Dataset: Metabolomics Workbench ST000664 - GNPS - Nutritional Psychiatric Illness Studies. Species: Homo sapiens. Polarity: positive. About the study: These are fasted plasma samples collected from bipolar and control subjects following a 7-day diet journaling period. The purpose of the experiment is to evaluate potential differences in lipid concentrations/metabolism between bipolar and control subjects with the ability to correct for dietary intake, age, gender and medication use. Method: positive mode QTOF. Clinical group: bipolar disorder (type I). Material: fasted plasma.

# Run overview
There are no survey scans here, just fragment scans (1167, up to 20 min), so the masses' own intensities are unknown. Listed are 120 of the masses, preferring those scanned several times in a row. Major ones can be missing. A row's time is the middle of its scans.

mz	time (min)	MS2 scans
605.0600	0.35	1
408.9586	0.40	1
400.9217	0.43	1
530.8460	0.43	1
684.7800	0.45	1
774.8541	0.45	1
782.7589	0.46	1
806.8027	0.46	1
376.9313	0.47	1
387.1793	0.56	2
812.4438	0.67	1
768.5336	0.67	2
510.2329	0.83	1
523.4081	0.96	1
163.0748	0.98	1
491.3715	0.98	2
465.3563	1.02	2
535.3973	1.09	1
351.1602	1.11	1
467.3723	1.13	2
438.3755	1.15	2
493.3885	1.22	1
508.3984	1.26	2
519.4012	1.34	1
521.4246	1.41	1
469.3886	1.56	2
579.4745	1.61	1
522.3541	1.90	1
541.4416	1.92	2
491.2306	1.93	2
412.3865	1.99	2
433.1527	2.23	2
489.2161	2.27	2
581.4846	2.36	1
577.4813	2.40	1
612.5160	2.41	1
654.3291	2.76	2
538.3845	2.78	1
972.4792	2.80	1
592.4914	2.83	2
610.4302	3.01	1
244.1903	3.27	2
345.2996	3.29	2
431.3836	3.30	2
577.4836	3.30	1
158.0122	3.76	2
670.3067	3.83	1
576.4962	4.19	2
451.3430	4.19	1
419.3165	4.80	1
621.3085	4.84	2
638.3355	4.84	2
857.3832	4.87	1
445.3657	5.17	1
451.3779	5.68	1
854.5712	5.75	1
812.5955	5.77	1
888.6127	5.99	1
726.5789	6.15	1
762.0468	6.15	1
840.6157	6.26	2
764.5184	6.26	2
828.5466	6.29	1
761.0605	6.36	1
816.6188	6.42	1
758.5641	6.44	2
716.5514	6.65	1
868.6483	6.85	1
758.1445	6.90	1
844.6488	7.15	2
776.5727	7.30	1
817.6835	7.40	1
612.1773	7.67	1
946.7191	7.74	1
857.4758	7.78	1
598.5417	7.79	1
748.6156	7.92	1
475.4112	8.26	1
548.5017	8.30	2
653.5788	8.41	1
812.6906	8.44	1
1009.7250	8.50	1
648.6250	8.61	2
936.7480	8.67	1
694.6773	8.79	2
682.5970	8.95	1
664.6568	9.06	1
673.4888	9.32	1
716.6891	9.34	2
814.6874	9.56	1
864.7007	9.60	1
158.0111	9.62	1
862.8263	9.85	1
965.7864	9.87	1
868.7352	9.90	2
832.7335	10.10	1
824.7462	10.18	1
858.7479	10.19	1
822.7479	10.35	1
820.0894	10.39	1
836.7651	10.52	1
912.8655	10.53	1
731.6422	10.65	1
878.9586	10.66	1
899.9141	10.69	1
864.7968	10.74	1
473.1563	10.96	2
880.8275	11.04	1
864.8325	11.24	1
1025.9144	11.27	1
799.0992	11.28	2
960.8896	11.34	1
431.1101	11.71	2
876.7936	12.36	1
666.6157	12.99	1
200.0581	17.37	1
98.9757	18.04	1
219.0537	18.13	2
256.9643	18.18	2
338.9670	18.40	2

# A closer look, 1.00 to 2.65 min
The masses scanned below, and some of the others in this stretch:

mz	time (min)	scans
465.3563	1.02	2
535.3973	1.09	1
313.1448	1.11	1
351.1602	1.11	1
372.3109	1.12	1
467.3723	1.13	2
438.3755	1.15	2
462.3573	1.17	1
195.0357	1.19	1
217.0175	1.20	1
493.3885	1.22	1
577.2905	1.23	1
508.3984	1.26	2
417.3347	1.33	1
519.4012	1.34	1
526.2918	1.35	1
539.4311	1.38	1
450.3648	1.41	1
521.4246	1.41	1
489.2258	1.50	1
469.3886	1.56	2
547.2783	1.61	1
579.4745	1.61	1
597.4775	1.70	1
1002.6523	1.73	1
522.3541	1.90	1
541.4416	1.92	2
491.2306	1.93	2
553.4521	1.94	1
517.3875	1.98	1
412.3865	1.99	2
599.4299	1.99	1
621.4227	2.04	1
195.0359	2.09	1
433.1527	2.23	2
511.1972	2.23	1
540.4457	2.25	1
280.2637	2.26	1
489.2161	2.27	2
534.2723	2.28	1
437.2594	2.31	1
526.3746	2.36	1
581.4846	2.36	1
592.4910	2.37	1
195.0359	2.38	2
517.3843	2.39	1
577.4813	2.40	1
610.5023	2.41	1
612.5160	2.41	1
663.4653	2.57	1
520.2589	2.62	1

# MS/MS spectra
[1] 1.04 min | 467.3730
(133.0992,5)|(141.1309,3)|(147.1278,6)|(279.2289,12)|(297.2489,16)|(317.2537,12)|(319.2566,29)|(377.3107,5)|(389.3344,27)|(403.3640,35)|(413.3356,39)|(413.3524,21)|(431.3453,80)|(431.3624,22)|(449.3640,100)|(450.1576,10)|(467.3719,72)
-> Ion formula probably C28H51O5+. This scan alone may not settle the call.

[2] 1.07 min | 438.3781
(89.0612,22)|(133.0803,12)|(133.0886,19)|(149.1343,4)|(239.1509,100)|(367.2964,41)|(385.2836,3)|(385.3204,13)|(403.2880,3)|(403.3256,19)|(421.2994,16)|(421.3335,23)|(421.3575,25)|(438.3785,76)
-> Ion formula probably C23H52NO6+. This scan alone may not settle the call.

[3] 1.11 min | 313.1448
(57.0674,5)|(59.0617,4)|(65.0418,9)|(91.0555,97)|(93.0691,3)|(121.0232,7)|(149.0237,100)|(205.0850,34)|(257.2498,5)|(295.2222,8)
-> [M+H]+ of C19H20O4; probably Benzyl butyl phthalate, CCCCOC(=O)c1ccccc1C(=O)OCc1ccccc1 or a near isomer. Class: Benzene and substituted derivatives.
Peak formulas, by exact mass:
- m/z 91.0555 C7H7+
- m/z 149.0237 C8H5O3+ (C11H16O lost)
- m/z 205.0850 C12H13O3+ (C7H8O lost)
Chance of each structure for C19H20O4 [M+H]+:
- Benzyl butyl phthalate, CCCCOC(=O)c1ccccc1C(=O)OCc1ccccc1: 0.45
- not listed: 0.55

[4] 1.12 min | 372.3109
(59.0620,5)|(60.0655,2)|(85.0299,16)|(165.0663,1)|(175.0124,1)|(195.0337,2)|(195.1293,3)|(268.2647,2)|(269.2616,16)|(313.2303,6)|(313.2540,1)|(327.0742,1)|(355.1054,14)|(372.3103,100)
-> Ion formula probably C21H42NO4+. This scan alone may not settle the call.

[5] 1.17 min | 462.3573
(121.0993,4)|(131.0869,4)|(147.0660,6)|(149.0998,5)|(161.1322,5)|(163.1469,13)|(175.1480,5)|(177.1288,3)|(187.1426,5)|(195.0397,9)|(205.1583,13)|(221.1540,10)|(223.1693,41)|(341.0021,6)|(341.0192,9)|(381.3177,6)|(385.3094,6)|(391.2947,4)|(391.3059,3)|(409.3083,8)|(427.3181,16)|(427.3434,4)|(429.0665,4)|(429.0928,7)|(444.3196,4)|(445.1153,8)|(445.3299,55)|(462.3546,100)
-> Ranked ion formulas (unconfirmed): C28H48NO4+, score 0.75. If C28H48NO4+: fragments: 445.3299 C28H45O4+, 409.3083 C28H41O2+, 385.3094 C26H41O2+, 381.3177 C27H41O+, 223.1693 C14H23O2+, 221.1540 C14H21O2+, 205.1583 C14H21O+, 177.1288 C12H17O+, 175.1480 C13H19+, 161.1322 C12H17+, 147.0660 C6H11O4+, 131.0869 C10H11+. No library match.

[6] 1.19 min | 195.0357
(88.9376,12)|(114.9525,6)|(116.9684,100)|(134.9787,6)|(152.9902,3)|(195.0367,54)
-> Likely inorganic or metal-containing ion.

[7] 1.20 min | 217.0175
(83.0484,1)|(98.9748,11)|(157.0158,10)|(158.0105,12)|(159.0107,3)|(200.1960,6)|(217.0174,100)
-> Reads as iron adduct ion (FeC10H11NO+).

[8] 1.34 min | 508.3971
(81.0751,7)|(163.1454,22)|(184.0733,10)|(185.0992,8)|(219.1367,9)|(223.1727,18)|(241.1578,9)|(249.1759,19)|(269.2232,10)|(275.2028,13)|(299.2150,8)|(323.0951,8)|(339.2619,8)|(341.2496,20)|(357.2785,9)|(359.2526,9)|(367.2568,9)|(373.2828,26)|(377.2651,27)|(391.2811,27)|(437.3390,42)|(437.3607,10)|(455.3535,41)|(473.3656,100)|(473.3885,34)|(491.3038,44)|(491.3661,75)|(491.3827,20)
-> Ion formula probably C30H54NO5+.

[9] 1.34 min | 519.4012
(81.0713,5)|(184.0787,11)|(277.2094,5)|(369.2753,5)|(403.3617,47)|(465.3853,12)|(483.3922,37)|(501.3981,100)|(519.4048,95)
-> Ion formula probably C32H55O5+. Another ion of the same compound would help confirm this.

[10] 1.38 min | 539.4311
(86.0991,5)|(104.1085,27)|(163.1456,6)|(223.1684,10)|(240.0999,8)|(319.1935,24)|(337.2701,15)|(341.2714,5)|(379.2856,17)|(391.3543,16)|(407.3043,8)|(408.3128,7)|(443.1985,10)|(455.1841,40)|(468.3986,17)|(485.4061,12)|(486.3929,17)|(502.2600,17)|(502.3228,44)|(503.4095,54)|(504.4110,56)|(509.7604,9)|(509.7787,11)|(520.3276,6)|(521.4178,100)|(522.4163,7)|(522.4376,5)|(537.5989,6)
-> Ion formula probably C32H59O6+. This scan alone may not settle the call.

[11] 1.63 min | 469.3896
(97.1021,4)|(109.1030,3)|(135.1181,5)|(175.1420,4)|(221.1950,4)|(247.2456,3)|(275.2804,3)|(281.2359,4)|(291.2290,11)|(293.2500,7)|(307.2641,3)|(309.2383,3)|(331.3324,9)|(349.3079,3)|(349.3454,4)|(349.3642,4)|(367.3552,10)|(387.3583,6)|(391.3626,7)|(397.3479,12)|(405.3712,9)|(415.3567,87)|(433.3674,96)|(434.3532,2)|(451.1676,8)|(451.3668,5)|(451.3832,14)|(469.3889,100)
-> Ion C28H53O5+, likely [M+H]+ of C28H52O5; structure open.
Peak formulas, by exact mass:
- m/z 135.1181 C10H15+
- m/z 293.2500 C19H33O2+ (C9H20O3 lost)
- m/z 367.3552 C24H47O2+ (C4H6O3 lost)
- m/z 397.3479 C28H45O+
- m/z 405.3712 C27H49O2+ (CH2O2 + H2O lost)
- m/z 415.3567 C28H47O2+ (3 H2O lost)
- m/z 433.3674 C28H49O3+ (2 H2O lost)
- m/z 469.3889 precursor

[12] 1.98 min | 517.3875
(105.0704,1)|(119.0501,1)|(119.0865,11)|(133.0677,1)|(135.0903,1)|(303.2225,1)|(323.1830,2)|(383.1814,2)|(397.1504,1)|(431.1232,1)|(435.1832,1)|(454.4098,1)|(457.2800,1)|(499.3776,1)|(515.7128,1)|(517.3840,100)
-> By mass alone: 119.0865 C9H11+, 105.0704 C8H9+. No confident formula. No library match.

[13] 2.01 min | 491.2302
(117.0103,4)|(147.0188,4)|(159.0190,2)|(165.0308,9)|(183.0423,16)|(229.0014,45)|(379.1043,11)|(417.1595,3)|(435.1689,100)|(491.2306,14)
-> Ion formula probably C23H41O7P2+.
Peak formulas, by exact mass:
- m/z 165.0308 C5H10O4P+
- m/z 229.0014 C5H11O6P2+
- m/z 435.1689 C19H33O7P2+ (C4H8 lost)
- m/z 491.2306 precursor

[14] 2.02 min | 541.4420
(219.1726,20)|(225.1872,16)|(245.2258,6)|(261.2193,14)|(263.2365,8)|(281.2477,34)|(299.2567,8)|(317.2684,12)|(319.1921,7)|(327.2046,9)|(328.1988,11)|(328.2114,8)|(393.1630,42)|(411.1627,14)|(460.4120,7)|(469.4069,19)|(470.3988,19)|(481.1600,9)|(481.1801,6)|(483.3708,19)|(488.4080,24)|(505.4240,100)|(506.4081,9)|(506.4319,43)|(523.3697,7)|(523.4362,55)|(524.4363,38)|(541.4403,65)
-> Ion C32H61O6+, likely [M+H]+ of C32H60O6; structure open.
Peak formulas, by exact mass:
- m/z 225.1872 C14H25O2+
- m/z 245.2258 C18H29+
- m/z 263.2365 C18H31O+
- m/z 281.2477 C18H33O2+
- m/z 299.2567 C18H35O3+
- m/z 317.2684 C18H37O4+
- m/z 469.4069 C32H53O2+
- m/z 483.3708 C28H51O6+ (C4H10 lost)
- m/z 505.4240 C32H57O4+ (2 H2O lost)
- m/z 506.4319 C32H58O4+•
- m/z 523.4362 C32H59O5+ (H2O lost)

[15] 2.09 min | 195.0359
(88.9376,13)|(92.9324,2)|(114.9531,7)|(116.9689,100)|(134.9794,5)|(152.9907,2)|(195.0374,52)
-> Likely inorganic or metal-containing ion.

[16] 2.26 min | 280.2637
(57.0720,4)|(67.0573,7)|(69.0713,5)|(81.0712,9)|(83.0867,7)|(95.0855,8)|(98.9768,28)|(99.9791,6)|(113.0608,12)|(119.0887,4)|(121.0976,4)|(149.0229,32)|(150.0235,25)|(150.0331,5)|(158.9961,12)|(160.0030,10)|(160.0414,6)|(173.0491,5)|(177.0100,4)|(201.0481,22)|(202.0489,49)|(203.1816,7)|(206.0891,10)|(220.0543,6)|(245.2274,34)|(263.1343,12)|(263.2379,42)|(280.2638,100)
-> Ion formula probably C18H34NO+.

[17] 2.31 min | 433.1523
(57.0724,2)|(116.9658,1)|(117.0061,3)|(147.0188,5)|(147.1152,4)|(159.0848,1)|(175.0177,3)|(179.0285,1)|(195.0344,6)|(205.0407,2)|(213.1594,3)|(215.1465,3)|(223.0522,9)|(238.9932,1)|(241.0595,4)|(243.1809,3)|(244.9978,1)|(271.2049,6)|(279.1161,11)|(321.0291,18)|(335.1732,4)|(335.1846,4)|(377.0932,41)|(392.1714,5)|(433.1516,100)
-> Neutral losses: C4H8 to 377.0932. Ranked ion formulas (unconfirmed): C20H25N4O5S+, score 0.22. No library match.

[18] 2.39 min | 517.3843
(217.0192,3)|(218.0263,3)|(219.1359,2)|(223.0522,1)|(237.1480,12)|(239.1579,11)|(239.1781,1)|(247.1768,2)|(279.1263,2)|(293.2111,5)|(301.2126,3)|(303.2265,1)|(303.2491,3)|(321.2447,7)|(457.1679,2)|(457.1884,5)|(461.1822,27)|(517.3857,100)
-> Ion formula probably C30H54NaO5+.

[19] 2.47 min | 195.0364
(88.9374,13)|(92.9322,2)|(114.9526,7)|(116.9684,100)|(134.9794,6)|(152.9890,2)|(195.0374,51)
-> Likely inorganic or metal-containing ion.

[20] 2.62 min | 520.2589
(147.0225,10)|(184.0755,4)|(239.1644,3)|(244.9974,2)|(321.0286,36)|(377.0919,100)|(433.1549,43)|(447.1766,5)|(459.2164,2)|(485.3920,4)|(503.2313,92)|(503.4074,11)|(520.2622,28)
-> Ranked ion formulas (unconfirmed): C33H34N3O3+, score 0.17. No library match.

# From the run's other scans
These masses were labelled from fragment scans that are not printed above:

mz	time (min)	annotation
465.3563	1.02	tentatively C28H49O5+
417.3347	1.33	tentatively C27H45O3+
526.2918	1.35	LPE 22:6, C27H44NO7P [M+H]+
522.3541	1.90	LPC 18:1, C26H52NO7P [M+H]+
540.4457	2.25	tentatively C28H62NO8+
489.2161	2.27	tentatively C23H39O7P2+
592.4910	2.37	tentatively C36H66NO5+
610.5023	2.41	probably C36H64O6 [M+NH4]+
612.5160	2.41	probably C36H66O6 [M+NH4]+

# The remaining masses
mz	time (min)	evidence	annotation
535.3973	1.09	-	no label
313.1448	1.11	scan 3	likely Benzyl butyl phthalate or an isomer, C19H20O4 [M+H]+, usually a lab contaminant
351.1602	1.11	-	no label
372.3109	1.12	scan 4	tentatively C21H42NO4+
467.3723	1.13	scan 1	tentatively C28H51O5+
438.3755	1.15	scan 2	tentatively C23H52NO6+
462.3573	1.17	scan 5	no label
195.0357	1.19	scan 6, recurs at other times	probably an inorganic or metal-containing ion (perhaps background, or a peak's tail)
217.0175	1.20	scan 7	probably an iron adduct ion
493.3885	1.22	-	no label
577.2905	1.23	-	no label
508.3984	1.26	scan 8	tentatively C30H54NO5+
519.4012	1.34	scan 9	tentatively C32H55O5+
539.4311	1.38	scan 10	tentatively C32H59O6+
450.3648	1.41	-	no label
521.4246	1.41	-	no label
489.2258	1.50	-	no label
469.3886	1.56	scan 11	probably C28H52O5 [M+H]+
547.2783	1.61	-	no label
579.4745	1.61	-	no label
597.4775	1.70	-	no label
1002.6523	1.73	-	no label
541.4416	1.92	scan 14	probably C32H60O6 [M+H]+
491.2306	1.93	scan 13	tentatively C23H41O7P2+
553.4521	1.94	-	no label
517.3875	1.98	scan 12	no label
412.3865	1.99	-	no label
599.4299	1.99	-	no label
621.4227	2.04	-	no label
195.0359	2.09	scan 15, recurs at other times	probably an inorganic or metal-containing ion (perhaps background, or a peak's tail)
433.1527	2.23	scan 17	no label
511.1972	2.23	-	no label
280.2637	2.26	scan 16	tentatively C18H34NO+
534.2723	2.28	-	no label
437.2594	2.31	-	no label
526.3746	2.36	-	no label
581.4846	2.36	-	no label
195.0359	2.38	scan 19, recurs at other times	probably an inorganic or metal-containing ion (perhaps background, or a peak's tail)
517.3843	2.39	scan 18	tentatively C30H54NaO5+
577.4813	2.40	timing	probably [M+H-H2O]+ of the molecule that gives 612.5160 (C36H66O6)
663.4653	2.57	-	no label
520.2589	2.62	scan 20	no label

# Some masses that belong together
- At 2.41 min, 2 masses probably come from one molecule, C36H66O6: 612.5160 [M+NH4]+ and 577.4813 [M+H-H2O]+.